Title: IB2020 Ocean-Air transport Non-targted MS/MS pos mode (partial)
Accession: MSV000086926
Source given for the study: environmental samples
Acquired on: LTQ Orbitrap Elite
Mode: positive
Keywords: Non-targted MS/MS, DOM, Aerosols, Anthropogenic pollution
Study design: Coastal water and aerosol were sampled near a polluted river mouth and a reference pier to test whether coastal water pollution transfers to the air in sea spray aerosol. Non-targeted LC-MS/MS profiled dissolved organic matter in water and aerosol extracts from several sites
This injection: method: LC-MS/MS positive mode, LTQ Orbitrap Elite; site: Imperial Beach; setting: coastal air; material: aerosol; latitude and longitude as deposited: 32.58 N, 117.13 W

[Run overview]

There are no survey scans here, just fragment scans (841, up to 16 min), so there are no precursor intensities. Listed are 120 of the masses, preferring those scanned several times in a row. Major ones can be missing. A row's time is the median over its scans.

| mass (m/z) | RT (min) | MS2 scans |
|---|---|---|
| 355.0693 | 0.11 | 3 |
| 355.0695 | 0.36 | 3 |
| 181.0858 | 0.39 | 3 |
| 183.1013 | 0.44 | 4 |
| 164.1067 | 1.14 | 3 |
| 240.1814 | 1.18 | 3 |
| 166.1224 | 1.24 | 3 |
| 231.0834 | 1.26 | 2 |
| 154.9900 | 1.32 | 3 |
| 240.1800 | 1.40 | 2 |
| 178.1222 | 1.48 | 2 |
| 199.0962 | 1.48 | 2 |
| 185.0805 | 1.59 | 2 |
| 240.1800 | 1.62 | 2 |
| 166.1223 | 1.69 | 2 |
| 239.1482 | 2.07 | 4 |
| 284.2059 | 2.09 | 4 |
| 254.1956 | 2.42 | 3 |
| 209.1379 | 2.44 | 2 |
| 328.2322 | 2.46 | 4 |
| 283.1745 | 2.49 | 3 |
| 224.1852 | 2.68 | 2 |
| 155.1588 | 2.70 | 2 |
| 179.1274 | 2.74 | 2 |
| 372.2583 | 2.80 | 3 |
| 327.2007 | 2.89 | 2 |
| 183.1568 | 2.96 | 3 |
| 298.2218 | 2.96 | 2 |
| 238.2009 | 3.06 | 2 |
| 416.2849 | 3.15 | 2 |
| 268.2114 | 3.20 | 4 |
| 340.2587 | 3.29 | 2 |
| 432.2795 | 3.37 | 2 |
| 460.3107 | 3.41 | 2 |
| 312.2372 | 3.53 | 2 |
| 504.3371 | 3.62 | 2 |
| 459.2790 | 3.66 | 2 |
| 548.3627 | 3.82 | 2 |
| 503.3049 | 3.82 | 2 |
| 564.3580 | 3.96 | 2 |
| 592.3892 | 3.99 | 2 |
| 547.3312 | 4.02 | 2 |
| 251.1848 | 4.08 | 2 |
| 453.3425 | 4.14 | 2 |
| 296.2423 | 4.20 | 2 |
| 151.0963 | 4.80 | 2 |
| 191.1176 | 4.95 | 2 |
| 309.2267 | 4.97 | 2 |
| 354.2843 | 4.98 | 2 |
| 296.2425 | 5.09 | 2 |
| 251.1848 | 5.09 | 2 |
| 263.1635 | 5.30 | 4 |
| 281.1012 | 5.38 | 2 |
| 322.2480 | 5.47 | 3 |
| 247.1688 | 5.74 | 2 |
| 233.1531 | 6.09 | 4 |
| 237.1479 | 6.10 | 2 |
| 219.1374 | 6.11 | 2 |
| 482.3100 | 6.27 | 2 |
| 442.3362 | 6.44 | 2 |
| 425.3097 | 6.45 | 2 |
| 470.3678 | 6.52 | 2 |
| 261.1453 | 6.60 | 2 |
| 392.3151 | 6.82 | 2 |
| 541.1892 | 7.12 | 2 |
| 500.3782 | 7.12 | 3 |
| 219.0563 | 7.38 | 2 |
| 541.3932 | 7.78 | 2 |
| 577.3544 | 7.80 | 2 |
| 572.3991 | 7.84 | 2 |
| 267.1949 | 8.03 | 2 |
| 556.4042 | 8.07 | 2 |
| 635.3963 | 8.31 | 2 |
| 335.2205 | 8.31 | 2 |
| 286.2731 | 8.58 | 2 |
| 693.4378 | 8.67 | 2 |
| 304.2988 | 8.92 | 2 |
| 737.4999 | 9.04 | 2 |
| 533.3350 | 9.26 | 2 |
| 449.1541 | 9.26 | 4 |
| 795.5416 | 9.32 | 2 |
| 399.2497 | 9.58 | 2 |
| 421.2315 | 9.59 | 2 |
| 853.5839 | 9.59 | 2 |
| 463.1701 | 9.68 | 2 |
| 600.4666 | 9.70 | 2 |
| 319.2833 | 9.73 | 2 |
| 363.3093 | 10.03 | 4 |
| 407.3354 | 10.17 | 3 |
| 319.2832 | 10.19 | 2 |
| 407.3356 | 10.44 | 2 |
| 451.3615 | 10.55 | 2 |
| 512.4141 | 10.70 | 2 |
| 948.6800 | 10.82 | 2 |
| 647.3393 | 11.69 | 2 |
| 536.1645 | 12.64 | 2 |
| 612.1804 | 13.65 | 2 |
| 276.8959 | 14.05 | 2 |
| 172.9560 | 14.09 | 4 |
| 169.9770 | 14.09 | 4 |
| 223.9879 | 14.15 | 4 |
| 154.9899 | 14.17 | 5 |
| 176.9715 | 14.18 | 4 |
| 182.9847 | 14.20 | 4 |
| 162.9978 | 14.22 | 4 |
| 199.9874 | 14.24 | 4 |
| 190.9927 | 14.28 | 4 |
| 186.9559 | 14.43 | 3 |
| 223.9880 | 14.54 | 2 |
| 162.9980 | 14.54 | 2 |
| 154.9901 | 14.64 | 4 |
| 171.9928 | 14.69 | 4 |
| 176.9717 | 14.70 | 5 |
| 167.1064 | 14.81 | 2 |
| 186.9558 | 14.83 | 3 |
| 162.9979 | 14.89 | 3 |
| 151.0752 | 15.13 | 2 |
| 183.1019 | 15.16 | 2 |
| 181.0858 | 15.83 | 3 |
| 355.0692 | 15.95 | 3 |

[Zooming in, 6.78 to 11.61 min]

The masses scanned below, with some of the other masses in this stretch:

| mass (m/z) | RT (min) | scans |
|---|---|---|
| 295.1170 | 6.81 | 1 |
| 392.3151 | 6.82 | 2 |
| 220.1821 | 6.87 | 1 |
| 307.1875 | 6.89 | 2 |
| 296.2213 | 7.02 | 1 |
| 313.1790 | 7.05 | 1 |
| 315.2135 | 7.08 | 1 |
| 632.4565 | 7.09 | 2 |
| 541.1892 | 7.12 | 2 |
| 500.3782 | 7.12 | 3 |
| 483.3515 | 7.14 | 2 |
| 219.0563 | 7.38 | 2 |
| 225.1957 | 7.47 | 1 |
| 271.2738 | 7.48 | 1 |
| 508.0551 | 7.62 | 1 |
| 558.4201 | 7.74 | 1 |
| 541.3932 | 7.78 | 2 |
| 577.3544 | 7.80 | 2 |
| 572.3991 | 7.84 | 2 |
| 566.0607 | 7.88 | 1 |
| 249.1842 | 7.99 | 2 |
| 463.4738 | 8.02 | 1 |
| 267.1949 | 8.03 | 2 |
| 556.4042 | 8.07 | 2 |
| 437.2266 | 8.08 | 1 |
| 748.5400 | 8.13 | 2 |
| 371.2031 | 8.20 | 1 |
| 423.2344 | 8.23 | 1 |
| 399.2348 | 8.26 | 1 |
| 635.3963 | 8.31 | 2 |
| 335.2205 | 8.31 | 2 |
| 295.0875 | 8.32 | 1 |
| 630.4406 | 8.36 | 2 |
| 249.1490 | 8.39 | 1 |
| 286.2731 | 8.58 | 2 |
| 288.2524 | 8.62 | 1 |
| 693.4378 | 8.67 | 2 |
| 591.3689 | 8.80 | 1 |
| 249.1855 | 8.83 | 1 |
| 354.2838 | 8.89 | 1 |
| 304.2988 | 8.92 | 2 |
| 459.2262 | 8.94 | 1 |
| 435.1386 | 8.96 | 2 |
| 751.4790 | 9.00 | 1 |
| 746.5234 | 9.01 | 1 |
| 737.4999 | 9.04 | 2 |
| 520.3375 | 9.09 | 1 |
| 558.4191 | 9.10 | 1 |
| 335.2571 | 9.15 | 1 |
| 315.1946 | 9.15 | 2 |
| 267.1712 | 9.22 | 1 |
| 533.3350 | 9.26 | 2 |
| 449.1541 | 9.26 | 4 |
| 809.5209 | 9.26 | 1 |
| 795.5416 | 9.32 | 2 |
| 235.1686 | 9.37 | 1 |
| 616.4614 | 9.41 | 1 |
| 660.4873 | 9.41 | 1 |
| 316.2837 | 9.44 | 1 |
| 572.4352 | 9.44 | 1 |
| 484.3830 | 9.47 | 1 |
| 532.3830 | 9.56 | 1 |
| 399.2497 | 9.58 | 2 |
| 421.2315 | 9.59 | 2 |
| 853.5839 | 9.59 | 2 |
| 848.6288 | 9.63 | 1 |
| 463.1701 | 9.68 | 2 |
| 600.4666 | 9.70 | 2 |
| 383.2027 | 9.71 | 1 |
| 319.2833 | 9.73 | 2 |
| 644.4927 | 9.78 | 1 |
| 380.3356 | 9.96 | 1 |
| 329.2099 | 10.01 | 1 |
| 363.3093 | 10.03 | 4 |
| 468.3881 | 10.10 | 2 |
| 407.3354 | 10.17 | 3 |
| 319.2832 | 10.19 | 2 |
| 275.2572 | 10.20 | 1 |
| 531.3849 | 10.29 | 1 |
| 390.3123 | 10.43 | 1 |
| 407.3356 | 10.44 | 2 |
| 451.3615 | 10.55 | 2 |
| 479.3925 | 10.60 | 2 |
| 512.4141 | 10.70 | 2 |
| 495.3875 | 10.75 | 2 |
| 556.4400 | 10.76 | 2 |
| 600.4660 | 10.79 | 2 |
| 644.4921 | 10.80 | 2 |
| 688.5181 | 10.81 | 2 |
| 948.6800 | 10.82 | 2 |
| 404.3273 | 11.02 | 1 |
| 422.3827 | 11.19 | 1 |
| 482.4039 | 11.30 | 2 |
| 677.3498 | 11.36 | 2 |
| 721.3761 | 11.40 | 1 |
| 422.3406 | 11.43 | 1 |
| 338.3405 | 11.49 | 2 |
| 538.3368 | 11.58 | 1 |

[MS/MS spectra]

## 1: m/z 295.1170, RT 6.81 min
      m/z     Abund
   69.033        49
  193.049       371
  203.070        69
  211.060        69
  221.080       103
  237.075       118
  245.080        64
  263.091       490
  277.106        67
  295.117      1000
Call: Likely formula C15H18O6 ([M+H]+, ion C15H19O6+). Estimated probability 0.86.
Peak assignments:
- m/z 295.117 C15H19O6+ (precursor)
- m/z 277.106 C15H17O5+ (loss of H2O)
- m/z 263.091 C14H15O5+ (loss of CH4O)
- m/z 245.080 C14H13O4+
- m/z 237.075 C12H13O5+ (loss of C3H6O)
- m/z 221.080 C12H13O4+ (loss of C3H6O2)
- m/z 211.060 C10H11O5+ (loss of C5H8O)
- m/z 203.070 C12H11O3+ (loss of C3H8O3)
- m/z 193.049 C10H9O4+ (loss of C5H10O2)
- m/z 69.033 C4H5O+
Ranked candidates for C15H18O6 [M+H]+:
- Erinaceolactone G, COC(=O)CC(C)Cc1c(OC)cc2c(c1O)COC2=O (0.18)
- COc1cc(O)c2c(c1)C1OC(C)(OC)CC1(O)CC2=O (0.03)
- not listed (0.79)

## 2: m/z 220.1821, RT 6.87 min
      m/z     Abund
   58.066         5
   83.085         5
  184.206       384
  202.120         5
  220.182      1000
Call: Tentative composition C12H27ClN+. Estimated probability 0.80.
Peak assignments:
- m/z 220.182 C12H27ClN+ (precursor)
- m/z 184.206 C12H26N+ (loss of HCl)

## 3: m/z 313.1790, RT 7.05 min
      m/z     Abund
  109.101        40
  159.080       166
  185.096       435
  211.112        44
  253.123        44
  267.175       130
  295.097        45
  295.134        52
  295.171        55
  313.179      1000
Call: Likely formula C20H24O3 ([M+H]+, ion C20H25O3+). Estimated probability 0.72. Class: Prenol lipids.
Peak assignments:
- m/z 313.179 C20H25O3+ (precursor)
- m/z 185.096 C13H13O+ (loss of C7H12O2)
- m/z 159.080 C11H11O+ (loss of C9H14O2)
- m/z 109.101 C8H13+
Ranked candidates:
- C=C(C)c1ccc2c(c1)C(=O)CC1C(C)(C(=O)O)CCCC21C as [M+H]+ (in silico) (0.09)
- C=C(CO)c1ccc2c(c1)C(O)CC1C(C)(C(=O)O)CCCC21C as [M+H-H2O]+ (0.09)
- C=Cc1c(C)ccc2c1C(=O)CC1C(C)(C(=O)O)CCCC21C as [M+H]+ (in silico) (0.03)
- not listed (0.79)

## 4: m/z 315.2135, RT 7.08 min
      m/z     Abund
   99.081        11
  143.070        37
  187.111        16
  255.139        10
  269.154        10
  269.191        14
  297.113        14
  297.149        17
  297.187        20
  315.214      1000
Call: Composition C15H32NaO5+; not identified further. Another ion of the same compound would help confirm this.

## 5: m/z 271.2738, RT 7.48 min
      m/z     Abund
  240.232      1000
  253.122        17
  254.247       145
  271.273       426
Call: [M+H]+ of C16H34N2O; a weak lead is N-[3-(methylamino)propyl]dodecanamide, CCCCCCCCCCCC(=O)NCCCNC or something close to it. Estimated probability 0.67.
Peak assignments:
- m/z 271.273 C16H35N2O+ (precursor)
- m/z 254.247 C16H32NO+ (loss of NH3)
- m/z 240.232 C15H30NO+ (loss of CH5N)

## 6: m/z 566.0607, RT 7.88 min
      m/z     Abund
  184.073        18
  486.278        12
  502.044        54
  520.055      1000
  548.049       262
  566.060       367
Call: Formula only (level 4): ion C19H20NO19+; adduct uncertain.
Peak assignments:
- m/z 566.060 C19H20NO19+ (precursor)
- m/z 548.049 C19H18NO18+ (loss of H2O)
- m/z 520.055 C18H18NO17+ (loss of CH2O2)
- m/z 502.044 C18H16NO16+ (loss of CH2O2 + H2O)

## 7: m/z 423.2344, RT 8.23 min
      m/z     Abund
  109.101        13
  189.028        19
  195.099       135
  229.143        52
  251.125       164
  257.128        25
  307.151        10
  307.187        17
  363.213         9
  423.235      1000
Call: Likely formula C21H36O7 ([M+Na]+, ion C21H36NaO7+). Estimated probability 0.94.
Peak assignments:
- m/z 423.235 C21H36NaO7+ (precursor)
- m/z 363.213 C19H32NaO5+ (loss of C2H4O2)
- m/z 307.187 C16H28NaO4+ (loss of C5H8O3)
- m/z 307.151 C15H24NaO5+ (loss of C6H12O2)
- m/z 251.125 C12H20NaO4+ (loss of C9H16O3)
- m/z 229.143 C12H21O4+ (loss of C9H15NaO3)
- m/z 195.099 C9H16NaO3+
- m/z 109.101 C8H13+

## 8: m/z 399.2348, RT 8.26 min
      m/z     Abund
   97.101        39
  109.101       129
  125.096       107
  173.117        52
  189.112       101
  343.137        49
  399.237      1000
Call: Composition C21H35O7+; not identified further. Estimated probability 0.94.
Peak assignments:
- m/z 399.237 C21H35O7+ (precursor)
- m/z 189.112 C9H17O4+
- m/z 173.117 C9H17O3+
- m/z 125.096 C8H13O+
- m/z 109.101 C8H13+
- m/z 97.101 C7H13+

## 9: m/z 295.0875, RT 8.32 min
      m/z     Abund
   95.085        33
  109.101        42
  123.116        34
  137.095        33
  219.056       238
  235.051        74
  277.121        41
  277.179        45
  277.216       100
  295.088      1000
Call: By mass alone: 95.085 C7H11+.

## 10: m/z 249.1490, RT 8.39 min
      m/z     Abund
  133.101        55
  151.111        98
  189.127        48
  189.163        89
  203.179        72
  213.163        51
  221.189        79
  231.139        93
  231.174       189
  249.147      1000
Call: Likely formula C15H20O3 ([M+H]+, ion C15H21O3+). Estimated probability 0.87.
Peak assignments:
- m/z 249.147 C15H21O3+ (precursor)
- m/z 189.127 C13H17O+ (loss of C2H4O2)
- m/z 151.111 C10H15O+ (loss of C5H6O2)
- m/z 133.101 C10H13+ (loss of C5H8O3)

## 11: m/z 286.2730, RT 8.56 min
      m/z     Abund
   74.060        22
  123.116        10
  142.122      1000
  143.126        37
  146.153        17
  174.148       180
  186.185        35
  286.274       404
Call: Composition C17H36NO2+; not identified further. Estimated probability 0.99.
Peak assignments:
- m/z 286.274 C17H36NO2+ (precursor)
- m/z 174.148 C9H20NO2+ (loss of C8H16)
- m/z 142.122 C8H16NO+ (loss of C9H20O)

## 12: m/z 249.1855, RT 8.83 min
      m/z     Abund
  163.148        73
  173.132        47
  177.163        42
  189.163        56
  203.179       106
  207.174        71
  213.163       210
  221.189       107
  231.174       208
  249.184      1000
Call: Likely formula C16H24O2 ([M+H]+, ion C16H25O2+). Estimated probability 0.77.
Peak assignments:
- m/z 249.184 C16H25O2+ (precursor)
- m/z 231.174 C16H23O+ (loss of H2O)
- m/z 221.189 C15H25O+ (loss of CO)
- m/z 213.163 C16H21+ (loss of 2 H2O)
- m/z 207.174 C14H23O+ (loss of C2H2O)
- m/z 203.179 C15H23+ (loss of CH2O2)
- m/z 189.163 C14H21+ (loss of C2H4O2)
- m/z 177.163 C13H21+ (loss of C3H4O2)
- m/z 173.132 C13H17+ (loss of C3H8O2)
- m/z 163.148 C12H19+ (loss of C4H6O2)

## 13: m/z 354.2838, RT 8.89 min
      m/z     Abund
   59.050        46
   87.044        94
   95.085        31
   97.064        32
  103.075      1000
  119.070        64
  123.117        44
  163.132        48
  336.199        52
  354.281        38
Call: Tentative composition C17H40NO6+. Estimated probability 0.66.
Peak assignments:
- m/z 354.281 C17H40NO6+ (precursor)
- m/z 163.132 C8H19O3+ (loss of C9H21NO3)
- m/z 123.117 C9H15+
- m/z 119.070 C5H11O3+
- m/z 103.075 C5H11O2+
- m/z 87.044 C4H7O2+
- m/z 59.050 C3H7O+
Ranked candidates for C17H36O6 [M+NH4]+:
- CCCCOCCOCCOCOCCOCCOCCCC (0.19)
- CCCCCCOCCOCCOCCOCCOCCOC (0.04)
- not listed (0.77)

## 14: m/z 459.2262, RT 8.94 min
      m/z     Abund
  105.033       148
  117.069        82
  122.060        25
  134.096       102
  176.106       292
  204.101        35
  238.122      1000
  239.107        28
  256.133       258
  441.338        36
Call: Level 3: related to the [M+H]+ ion of Hypothallin, CC(C)CC(NC(=O)c1ccccc1)C(=O)OCC(Cc1ccccc1)NC(=O)c1ccccc1, with -CH2 (-14.0157 Da). Formula C28H30N2O4, [M+H]+. The scaffold is a hypothesis.
Peak assignments:
- m/z 256.133 C16H18NO2+
- m/z 238.122 C16H16NO+
- m/z 204.101 C12H14NO2+
- m/z 176.106 C11H14NO+
- m/z 134.096 C9H12N+
- m/z 122.060 C7H8NO+
- m/z 117.069 C9H9+
- m/z 105.033 C7H5O+

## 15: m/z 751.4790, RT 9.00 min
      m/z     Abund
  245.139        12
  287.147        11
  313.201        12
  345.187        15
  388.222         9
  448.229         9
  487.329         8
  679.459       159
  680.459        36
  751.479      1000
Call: Tentative composition C36H72NaO14+. Another ion of the same compound would help confirm this. Estimated probability 0.81.
Peak assignments:
- m/z 751.479 C36H72NaO14+ (precursor)
- m/z 345.187 C15H30NaO7+
- m/z 313.201 C17H29O5+
- m/z 287.147 C14H23O6+

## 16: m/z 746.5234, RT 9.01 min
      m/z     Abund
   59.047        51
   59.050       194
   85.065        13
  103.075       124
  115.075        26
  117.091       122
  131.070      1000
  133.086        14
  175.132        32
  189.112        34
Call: Likely formula C36H72O14 ([M+NH4]+, ion C36H76NO14+). Estimated probability 0.73.
Peak assignments:
- m/z 131.070 C6H11O3+
- m/z 117.091 C6H13O2+
- m/z 103.075 C5H11O2+
- m/z 59.050 C3H7O+
Ranked candidates for C36H72O14 [M+NH4]+:
- CC(O)COC(C)COC(C)COC(C)COC(C)COC(C)COC(C)COC(C)COC(C)COC(C)COC(C)COC(C)C(=O)O (in silico) (0.10)
- CC(O)COC(C)COC(C)COC(C)COC(C)COC(C)COC(C)COC(C)COC(C)COC(C)COC(C)COCCC(=O)O (0.05)
- not listed (0.85)

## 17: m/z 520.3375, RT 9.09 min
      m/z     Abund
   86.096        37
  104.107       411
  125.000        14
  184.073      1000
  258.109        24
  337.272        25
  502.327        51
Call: [M+H]+ of LPC 18:2, C26H50NO7P (rule-based lipid annotation).
Peak assignments:
- m/z 502.327 C26H49NO6P+ (loss of H2O)
- m/z 184.073 C5H15NO4P+
- m/z 104.107 C5H14NO+

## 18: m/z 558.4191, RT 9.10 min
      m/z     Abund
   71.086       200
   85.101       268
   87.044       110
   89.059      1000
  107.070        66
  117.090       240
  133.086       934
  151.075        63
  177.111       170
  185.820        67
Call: Tentatively CCCCCCCCCOCCOCCOCCOCCOCCOCCOCCOCCOCCO (C27H56O10, [M+NH4]+). Estimated probability 0.52. Class: Organooxygen compounds.
Peak assignments:
- m/z 177.111 C8H17O4+
- m/z 151.075 C9H11O2+
- m/z 133.086 C6H13O3+
- m/z 117.090 C6H13O2+
- m/z 107.070 C4H11O3+
- m/z 89.059 C4H9O2+
- m/z 87.044 C4H7O2+
- m/z 85.101 C6H13+
- m/z 71.086 C5H11+
Ranked candidates for C27H56O10 [M+NH4]+:
- CCCCCCCCCOCCOCCOCCOCCOCCOCCOCCOCCOCCO (0.52)
- not listed (0.48)

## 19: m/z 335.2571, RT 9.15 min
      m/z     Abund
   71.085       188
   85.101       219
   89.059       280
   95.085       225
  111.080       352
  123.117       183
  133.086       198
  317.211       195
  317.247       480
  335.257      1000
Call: Likely formula C21H34O3 ([M+H]+, ion C21H35O3+). Estimated probability 0.89.
Peak assignments:
- m/z 335.257 C21H35O3+ (precursor)
- m/z 317.247 C21H33O2+ (loss of H2O)
- m/z 123.117 C9H15+
- m/z 111.080 C7H11O+
- m/z 95.085 C7H11+
- m/z 85.101 C6H13+
- m/z 71.085 C5H11+

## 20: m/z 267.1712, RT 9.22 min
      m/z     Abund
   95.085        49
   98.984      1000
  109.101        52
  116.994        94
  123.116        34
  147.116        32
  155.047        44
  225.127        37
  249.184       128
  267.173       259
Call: [M+H]+ of C12H27O4P, probably Tributyl phosphate, CCCCOP(=O)(OCCCC)OCCCC. Estimated probability 0.82. Class: Organic phosphoric acids and derivatives.
Peak assignments:
- m/z 267.173 C12H28O4P+ (precursor)
- m/z 155.047 C4H12O4P+ (loss of C8H16)
- m/z 109.101 C8H13+
- m/z 98.984 H4O4P+ (loss of C12H24)
- m/z 95.085 C7H11+
Ranked candidates for C12H27O4P [M+H]+:
- Tributyl phosphate, CCCCOP(=O)(OCCCC)OCCCC (0.82)
- not listed (0.18)

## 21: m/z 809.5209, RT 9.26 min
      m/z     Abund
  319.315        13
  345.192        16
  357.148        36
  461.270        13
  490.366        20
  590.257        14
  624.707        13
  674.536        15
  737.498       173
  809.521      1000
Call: Likely formula C39H78O15 ([M+Na]+, ion C39H78NaO15+). Another ion of the same compound would help confirm this. Estimated probability 0.70.
Peak assignments:
- m/z 809.521 C39H78NaO15+ (precursor)
- m/z 737.498 C36H74NaO13+ (loss of C3H4O2)
- m/z 461.270 C21H42NaO9+

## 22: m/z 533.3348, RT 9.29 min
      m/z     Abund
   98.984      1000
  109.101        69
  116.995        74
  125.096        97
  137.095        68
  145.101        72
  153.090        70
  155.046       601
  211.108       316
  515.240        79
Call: Elutes with scan 20, and the two masses fit one molecule, C12H27O4P, as [M+H]+ there and [2M+H]+ here. The ion is then C24H55O8P2+.
Peak assignments:
- m/z 211.108 C8H20O4P+
- m/z 155.046 C4H12O4P+
- m/z 153.090 C9H13O2+
- m/z 145.101 C11H13+
- m/z 137.095 C9H13O+
- m/z 125.096 C8H13O+
- m/z 109.101 C8H13+
- m/z 98.984 H4O4P+

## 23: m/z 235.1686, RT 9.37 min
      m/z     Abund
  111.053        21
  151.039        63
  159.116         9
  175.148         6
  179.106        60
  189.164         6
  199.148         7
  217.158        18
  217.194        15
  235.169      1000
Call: Likely formula C15H22O2 ([M+H]+, ion C15H23O2+).

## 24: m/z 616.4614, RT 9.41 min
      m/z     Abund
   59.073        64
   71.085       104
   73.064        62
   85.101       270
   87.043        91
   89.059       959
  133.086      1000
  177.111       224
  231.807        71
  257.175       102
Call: [M+NH4]+ of C30H62O11; a weak lead is CCCCCCCCCCOCCOCCOCCOCCOCCOCCOCCOCCOCCOCCO or something close to it. Estimated probability 0.58. Class: Organooxygen compounds.
Peak assignments:
- m/z 177.111 C8H17O4+
- m/z 133.086 C6H13O3+
- m/z 89.059 C4H9O2+
- m/z 87.043 C4H7O2+
- m/z 85.101 C6H13+
- m/z 73.064 C4H9O+
- m/z 71.085 C5H11+

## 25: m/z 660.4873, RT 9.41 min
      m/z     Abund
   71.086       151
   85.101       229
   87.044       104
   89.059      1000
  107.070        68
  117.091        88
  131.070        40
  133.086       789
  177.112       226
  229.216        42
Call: [M+NH4]+ of C32H66O12; a weak lead is CCCCCCCCCCOCCOCCOCCOCCOCCOCCOCCOCCOCCOCCOCCO or something close to it. Estimated probability 0.60. Class: Organooxygen compounds.
Peak assignments:
- m/z 229.216 C14H29O2+
- m/z 177.112 C8H17O4+
- m/z 133.086 C6H13O3+
- m/z 131.070 C6H11O3+
- m/z 117.091 C6H13O2+
- m/z 107.070 C4H11O3+
- m/z 89.059 C4H9O2+
- m/z 87.044 C4H7O2+
- m/z 85.101 C6H13+
- m/z 71.086 C5H11+

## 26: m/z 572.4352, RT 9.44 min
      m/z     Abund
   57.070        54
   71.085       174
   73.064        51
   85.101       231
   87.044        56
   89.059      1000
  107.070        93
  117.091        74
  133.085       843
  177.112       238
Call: [M+NH4]+ of C28H58O10; a weak lead is CCCCCCCCCCOCCOCCOCCOCCOCCOCCOCCOCCOCCO or something close to it. Estimated probability 0.53. Class: Organooxygen compounds.
Peak assignments:
- m/z 177.112 C8H17O4+
- m/z 133.085 C6H13O3+
- m/z 117.091 C6H13O2+
- m/z 107.070 C4H11O3+
- m/z 89.059 C4H9O2+
- m/z 87.044 C4H7O2+
- m/z 85.101 C6H13+
- m/z 73.064 C4H9O+
- m/z 71.085 C5H11+
- m/z 57.070 C4H9+

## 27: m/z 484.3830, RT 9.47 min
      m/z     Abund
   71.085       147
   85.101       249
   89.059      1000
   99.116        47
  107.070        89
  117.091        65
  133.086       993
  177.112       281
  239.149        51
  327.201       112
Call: [M+NH4]+ of C24H50O8; a weak lead is CCCCCCCCCCOCCOCCOCCOCCOCCOCCOCCO or something close to it. Estimated probability 0.67. Class: Organooxygen compounds.
Peak assignments:
- m/z 327.201 C14H31O8+ (loss of C10H23N)
- m/z 239.149 C10H23O6+
- m/z 177.112 C8H17O4+
- m/z 133.086 C6H13O3+
- m/z 117.091 C6H13O2+
- m/z 107.070 C4H11O3+
- m/z 99.116 C7H15+
- m/z 89.059 C4H9O2+
- m/z 85.101 C6H13+
- m/z 71.085 C5H11+

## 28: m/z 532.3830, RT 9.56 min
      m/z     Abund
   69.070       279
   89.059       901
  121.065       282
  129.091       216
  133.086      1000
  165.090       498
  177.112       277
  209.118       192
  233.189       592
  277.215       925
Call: [M+NH4]+ of C28H50O8, probably CC(C)(C)CC(C)(C)c1ccc(OCCOCCOCCOCCOCCOCCOCCO)cc1. Estimated probability 0.72. Class: Benzene and substituted derivatives.
Peak assignments:
- m/z 277.215 C18H29O2+ (*CCOCCOc1ccc(C(C)(C)CC(C)(C)C)cc1)
- m/z 233.189 C16H25O+ (*CCOc1ccc(C(C)(C)CC(C)(C)C)cc1)
- m/z 165.090 C10H13O2+
- m/z 129.091 C7H13O2+
- m/z 121.065 C8H9O+
- m/z 69.070 C5H9+
Ranked candidates for C28H50O8 [M+NH4]+:
- CC(C)(C)CC(C)(C)c1ccc(OCCOCCOCCOCCOCCOCCOCCO)cc1 (0.72)
- not listed (0.28)

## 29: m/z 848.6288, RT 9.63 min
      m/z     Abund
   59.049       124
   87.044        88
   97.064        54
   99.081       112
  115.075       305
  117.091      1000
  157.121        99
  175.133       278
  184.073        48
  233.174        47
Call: [M+NH4]+ of C42H86O15, probably CC(O)COC(C)COC(C)COC(C)COC(C)COC(C)COC(C)COC(C)COC(C)COC(C)COC(C)COC(C)COC(C)COC(C)CO. Estimated probability 0.76. Class: Organooxygen compounds.
Peak assignments:
- m/z 233.174 C12H25O4+
- m/z 175.133 C9H19O3+
- m/z 157.121 C9H17O2+
- m/z 117.091 C6H13O2+
- m/z 115.075 C6H11O2+
- m/z 99.081 C6H11O+
- m/z 97.064 C6H9O+
- m/z 87.044 C4H7O2+
- m/z 59.049 C3H7O+
Ranked candidates for C42H86O15 [M+NH4]+:
- CC(O)COC(C)COC(C)COC(C)COC(C)COC(C)COC(C)COC(C)COC(C)COC(C)COC(C)COC(C)COC(C)COC(C)CO (0.76)
- not listed (0.24)

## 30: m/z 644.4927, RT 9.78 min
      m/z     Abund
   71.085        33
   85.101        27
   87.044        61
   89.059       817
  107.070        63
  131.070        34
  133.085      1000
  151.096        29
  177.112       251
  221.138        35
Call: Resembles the [M+NH4]+ spectrum of Polidocanol (CCCCCCCCCCCCOCCOCCOCCOCCOCCOCCOCCOCCOCCO, m/z 600.4681); the precursor differs by +C2H4O. That gives C32H66O11 ([M+NH4]+). The link is tentative.
Peak assignments:
- m/z 221.138 C10H21O5+
- m/z 177.112 C8H17O4+
- m/z 151.096 C6H15O4+
- m/z 133.085 C6H13O3+
- m/z 131.070 C6H11O3+
- m/z 107.070 C4H11O3+
- m/z 89.059 C4H9O2+
- m/z 87.044 C4H7O2+
- m/z 85.101 C6H13+
- m/z 71.085 C5H11+

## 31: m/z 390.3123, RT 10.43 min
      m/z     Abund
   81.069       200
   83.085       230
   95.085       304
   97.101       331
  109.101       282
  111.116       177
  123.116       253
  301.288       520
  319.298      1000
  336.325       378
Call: By mass alone: 123.116 C9H15+, 111.116 C8H15+, 109.101 C8H13+, 97.101 C7H13+, 95.085 C7H11+, 83.085 C6H11+, 81.069 C6H9+.

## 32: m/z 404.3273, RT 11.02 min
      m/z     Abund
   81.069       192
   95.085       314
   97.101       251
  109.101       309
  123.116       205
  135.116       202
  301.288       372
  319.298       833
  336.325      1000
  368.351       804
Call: Tentative composition C23H47ClNO2+. Estimated probability 0.52.
Peak assignments:
- m/z 368.351 C23H46NO2+ (loss of HCl)
- m/z 336.325 C22H42NO+
- m/z 135.116 C10H15+
- m/z 123.116 C9H15+
- m/z 109.101 C8H13+
- m/z 97.101 C7H13+
- m/z 95.085 C7H11+
- m/z 81.069 C6H9+

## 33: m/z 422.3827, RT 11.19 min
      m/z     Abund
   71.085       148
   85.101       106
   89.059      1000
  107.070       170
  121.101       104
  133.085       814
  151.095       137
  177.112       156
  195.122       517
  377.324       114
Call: Likely formula C23H48O5 ([M+NH4]+, ion C23H52NO5+). Estimated probability 0.94. Class: Organooxygen compounds.
Peak assignments:
- m/z 377.324 C21H45O5+ (loss of C2H7N)
- m/z 195.122 C8H19O5+
- m/z 151.095 C6H15O4+
- m/z 121.101 C9H13+
- m/z 107.070 C4H11O3+
- m/z 85.101 C6H13+
- m/z 71.085 C5H11+
Ranked candidates for C23H48O5 [M+NH4]+:
- 2-[2-[2-(2-pentadecoxyethoxy)ethoxy]ethoxy]ethanol, CCCCCCCCCCCCCCCOCCOCCOCCOCCO (0.52)
- not listed (0.48)

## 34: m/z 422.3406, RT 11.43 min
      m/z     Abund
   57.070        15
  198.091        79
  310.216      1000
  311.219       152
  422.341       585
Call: Composition C29H44NO+; not identified further. Estimated probability 0.95.
Peak assignments:
- m/z 422.341 C29H44NO+ (precursor)
- m/z 310.216 C21H28NO+ (loss of C8H16)
- m/z 198.091 C13H12NO+

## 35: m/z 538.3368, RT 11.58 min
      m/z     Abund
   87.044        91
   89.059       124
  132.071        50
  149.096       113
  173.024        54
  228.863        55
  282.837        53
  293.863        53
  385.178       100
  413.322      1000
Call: By mass alone: 149.096 C10H13O+, 89.059 C4H9O2+, 87.044 C4H7O2+.

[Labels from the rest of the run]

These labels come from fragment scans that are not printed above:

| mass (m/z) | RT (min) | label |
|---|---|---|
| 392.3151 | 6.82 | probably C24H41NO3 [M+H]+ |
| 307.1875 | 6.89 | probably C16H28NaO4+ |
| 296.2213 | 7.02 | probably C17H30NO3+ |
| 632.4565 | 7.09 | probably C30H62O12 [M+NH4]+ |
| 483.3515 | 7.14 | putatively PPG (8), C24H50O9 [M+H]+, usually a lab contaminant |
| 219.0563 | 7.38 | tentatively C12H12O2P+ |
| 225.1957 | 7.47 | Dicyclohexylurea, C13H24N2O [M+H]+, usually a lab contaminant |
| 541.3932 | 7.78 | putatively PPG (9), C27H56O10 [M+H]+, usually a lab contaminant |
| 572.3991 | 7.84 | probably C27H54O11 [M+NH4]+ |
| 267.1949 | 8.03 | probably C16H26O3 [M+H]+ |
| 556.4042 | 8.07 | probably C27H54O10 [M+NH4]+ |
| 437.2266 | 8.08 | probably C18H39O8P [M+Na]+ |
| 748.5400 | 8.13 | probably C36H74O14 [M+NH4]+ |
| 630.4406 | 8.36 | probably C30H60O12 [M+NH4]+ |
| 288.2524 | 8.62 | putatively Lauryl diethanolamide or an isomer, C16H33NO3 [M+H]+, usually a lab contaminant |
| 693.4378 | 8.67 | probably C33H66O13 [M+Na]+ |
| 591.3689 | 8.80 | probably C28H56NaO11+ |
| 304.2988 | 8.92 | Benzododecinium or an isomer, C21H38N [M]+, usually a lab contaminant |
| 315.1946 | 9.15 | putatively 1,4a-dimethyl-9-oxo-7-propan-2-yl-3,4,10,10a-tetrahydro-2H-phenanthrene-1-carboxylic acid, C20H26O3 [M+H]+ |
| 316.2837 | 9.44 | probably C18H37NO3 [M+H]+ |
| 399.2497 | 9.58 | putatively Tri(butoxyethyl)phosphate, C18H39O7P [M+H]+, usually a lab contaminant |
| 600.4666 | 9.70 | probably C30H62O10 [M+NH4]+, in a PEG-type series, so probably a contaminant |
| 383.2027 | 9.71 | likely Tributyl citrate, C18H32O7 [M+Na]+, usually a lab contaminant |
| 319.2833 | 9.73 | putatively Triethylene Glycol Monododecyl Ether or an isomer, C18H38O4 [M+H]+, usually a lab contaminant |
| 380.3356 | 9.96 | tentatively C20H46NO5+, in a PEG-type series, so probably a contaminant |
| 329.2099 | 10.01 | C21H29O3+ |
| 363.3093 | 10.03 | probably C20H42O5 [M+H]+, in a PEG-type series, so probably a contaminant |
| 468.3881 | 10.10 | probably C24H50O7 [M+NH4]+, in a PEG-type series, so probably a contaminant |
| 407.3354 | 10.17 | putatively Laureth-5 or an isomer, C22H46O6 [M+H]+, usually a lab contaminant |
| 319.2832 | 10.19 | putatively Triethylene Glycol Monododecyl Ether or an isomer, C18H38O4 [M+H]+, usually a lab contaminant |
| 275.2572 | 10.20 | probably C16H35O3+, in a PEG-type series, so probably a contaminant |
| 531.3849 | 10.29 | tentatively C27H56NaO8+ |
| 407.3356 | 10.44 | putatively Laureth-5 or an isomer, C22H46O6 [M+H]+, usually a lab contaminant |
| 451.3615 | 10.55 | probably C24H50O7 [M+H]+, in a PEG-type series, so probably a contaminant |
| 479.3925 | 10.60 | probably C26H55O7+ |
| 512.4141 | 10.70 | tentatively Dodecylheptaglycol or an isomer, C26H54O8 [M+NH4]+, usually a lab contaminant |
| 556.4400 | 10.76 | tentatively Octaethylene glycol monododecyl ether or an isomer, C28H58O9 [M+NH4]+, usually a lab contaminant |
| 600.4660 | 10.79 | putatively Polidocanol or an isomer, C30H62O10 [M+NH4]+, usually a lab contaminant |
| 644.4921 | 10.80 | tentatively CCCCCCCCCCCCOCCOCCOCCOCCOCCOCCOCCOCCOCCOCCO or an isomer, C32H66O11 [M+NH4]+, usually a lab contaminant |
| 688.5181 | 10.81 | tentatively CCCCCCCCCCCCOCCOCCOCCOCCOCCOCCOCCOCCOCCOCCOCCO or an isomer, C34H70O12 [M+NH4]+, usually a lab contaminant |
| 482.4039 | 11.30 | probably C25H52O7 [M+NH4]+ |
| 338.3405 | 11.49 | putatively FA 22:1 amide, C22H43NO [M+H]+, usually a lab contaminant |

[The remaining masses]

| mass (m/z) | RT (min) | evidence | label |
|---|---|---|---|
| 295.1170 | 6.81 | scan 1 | probably C15H18O6 [M+H]+ |
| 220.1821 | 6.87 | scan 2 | tentatively C12H27ClN+ |
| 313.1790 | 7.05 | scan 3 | probably C20H24O3 [M+H]+ |
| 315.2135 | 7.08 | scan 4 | probably C15H32NaO5+ |
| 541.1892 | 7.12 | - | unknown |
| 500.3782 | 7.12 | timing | probably [M+NH4]+ of the molecule that gives 483.3515 (putatively PPG (8)), usually a lab contaminant |
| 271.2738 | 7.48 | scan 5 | tentatively N-[3-(methylamino)propyl]dodecanamide or an isomer, C16H34N2O [M+H]+, usually a lab contaminant |
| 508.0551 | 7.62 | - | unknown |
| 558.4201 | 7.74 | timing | probably [M+NH4]+ of the molecule that gives 541.3932 (putatively PPG (9)), usually a lab contaminant |
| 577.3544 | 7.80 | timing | probably [M+Na]+ of the molecule that gives 572.3991 (C27H54O11) |
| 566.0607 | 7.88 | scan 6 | C19H20NO19+ |
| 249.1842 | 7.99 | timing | probably [M+H-H2O]+ of the molecule that gives 267.1949 (C16H26O3) |
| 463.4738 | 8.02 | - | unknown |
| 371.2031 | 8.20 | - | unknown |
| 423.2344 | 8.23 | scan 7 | probably C21H36O7 [M+Na]+ |
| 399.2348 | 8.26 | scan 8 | C21H35O7+ |
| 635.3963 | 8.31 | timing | probably [M+Na]+ of the molecule that gives 630.4406 (C30H60O12) |
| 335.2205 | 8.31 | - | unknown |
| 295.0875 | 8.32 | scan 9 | unknown |
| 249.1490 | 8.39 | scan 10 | probably C15H20O3 [M+H]+ |
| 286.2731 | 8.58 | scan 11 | C17H36NO2+ |
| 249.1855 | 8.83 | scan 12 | probably C16H24O2 [M+H]+ |
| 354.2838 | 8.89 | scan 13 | tentatively C17H40NO6+ |
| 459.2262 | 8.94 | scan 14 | probably C28H30N2O4 [M+H]+ |
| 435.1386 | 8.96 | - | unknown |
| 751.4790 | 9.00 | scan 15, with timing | probably [M+Na]+ of the molecule that gives 746.5234 (C36H72O14) |
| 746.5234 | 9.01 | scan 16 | probably C36H72O14 [M+NH4]+ |
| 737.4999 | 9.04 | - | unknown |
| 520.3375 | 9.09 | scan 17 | LPC 18:2, C26H50NO7P [M+H]+ |
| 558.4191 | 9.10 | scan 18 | tentatively CCCCCCCCCOCCOCCOCCOCCOCCOCCOCCOCCOCCO, C27H56O10 [M+NH4]+, usually a lab contaminant |
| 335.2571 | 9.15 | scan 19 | probably C21H34O3 [M+H]+ |
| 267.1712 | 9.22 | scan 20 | likely Tributyl phosphate, C12H27O4P [M+H]+, usually a lab contaminant |
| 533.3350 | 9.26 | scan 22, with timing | probably [2M+H]+ of the molecule that gives 267.1712 (likely Tributyl phosphate), usually a lab contaminant |
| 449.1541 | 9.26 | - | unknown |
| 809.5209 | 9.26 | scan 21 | probably C39H78O15 [M+Na]+ |
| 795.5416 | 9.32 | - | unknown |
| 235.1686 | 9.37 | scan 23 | probably C15H22O2 [M+H]+ |
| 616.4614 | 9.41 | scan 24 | tentatively CCCCCCCCCCOCCOCCOCCOCCOCCOCCOCCOCCOCCOCCO or an isomer, C30H62O11 [M+NH4]+, usually a lab contaminant |
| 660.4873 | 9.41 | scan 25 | tentatively CCCCCCCCCCOCCOCCOCCOCCOCCOCCOCCOCCOCCOCCOCCO or an isomer, C32H66O12 [M+NH4]+, usually a lab contaminant |
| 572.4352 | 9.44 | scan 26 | tentatively CCCCCCCCCCOCCOCCOCCOCCOCCOCCOCCOCCOCCO or an isomer, C28H58O10 [M+NH4]+, usually a lab contaminant |
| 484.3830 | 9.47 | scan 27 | tentatively CCCCCCCCCCOCCOCCOCCOCCOCCOCCOCCO or an isomer, C24H50O8 [M+NH4]+, usually a lab contaminant |
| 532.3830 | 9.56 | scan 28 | likely CC(C)(C)CC(C)(C)c1ccc(OCCOCCOCCOCCOCCOCCOCCO)cc1, C28H50O8 [M+NH4]+, usually a lab contaminant |
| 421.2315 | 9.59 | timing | probably [M+Na]+ of the molecule that gives 399.2497 (putatively Tri(butoxyethyl)phosphate), usually a lab contaminant |
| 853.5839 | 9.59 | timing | probably [M+Na]+ of the molecule that gives 848.6288 (C42H86O15), usually a lab contaminant |
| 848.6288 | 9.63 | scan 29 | likely CC(O)COC(C)COC(C)COC(C)COC(C)COC(C)COC(C)COC(C)COC(C)COC(C)COC(C)COC(C)COC(C)COC(C)CO, C42H86O15 [M+NH4]+, usually a lab contaminant |
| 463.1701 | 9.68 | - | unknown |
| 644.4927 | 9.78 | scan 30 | probably C32H66O11 [M+NH4]+, in a PEG-type series, so probably a contaminant |
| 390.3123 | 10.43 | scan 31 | unknown |
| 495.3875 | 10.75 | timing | probably [M+H]+ of the molecule that gives 512.4141 (tentatively Dodecylheptaglycol or an isomer), usually a lab contaminant |
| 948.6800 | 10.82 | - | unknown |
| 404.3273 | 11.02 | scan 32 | tentatively C23H47ClNO2+ |
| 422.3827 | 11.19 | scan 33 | probably C23H48O5 [M+NH4]+ |
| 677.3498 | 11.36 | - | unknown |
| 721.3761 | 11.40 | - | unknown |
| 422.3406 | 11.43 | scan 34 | C29H44NO+ |
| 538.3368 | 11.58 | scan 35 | unknown |

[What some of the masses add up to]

- At 7.14 min, 2 masses probably come from one molecule, putatively PPG (8) (C24H50O9), usually a lab contaminant: 483.3515 [M+H]+ and 500.3782 [M+NH4]+.
- At 7.78 min, 2 masses probably come from one molecule, putatively PPG (9) (C27H56O10), usually a lab contaminant: 541.3932 [M+H]+ and 558.4201 [M+NH4]+.
- At 7.84 min, 2 masses probably come from one molecule, C27H54O11: 572.3991 [M+NH4]+ and 577.3544 [M+Na]+.
- At 8.03 min, 2 masses probably come from one molecule, C16H26O3: 267.1949 [M+H]+ and 249.1842 [M+H-H2O]+.
- At 8.36 min, 2 masses probably come from one molecule, C30H60O12: 630.4406 [M+NH4]+ and 635.3963 [M+Na]+.
- At 9.01 min, 2 masses probably come from one molecule, C36H72O14: 746.5234 [M+NH4]+ and 751.4790 [M+Na]+.
- At 9.22 min, 2 masses probably come from one molecule, likely Tributyl phosphate (C12H27O4P), usually a lab contaminant: 267.1712 [M+H]+ and 533.3350 [2M+H]+.
- At 9.58 min, 2 masses probably come from one molecule, putatively Tri(butoxyethyl)phosphate (C18H39O7P), usually a lab contaminant: 399.2497 [M+H]+ and 421.2315 [M+Na]+.
- At 9.63 min, 2 masses probably come from one molecule, likely CC(O)COC(C)COC(C)COC(C)COC(C)COC(C)COC(C)COC(C)COC(C)COC(C)COC(C)COC(C)COC(C)COC(C)CO (C42H86O15), usually a lab contaminant: 848.6288 [M+NH4]+ and 853.5839 [M+Na]+.
- At 10.70 min, 2 masses probably come from one molecule, tentatively Dodecylheptaglycol or an isomer (C26H54O8), usually a lab contaminant: 512.4141 [M+NH4]+ and 495.3875 [M+H]+.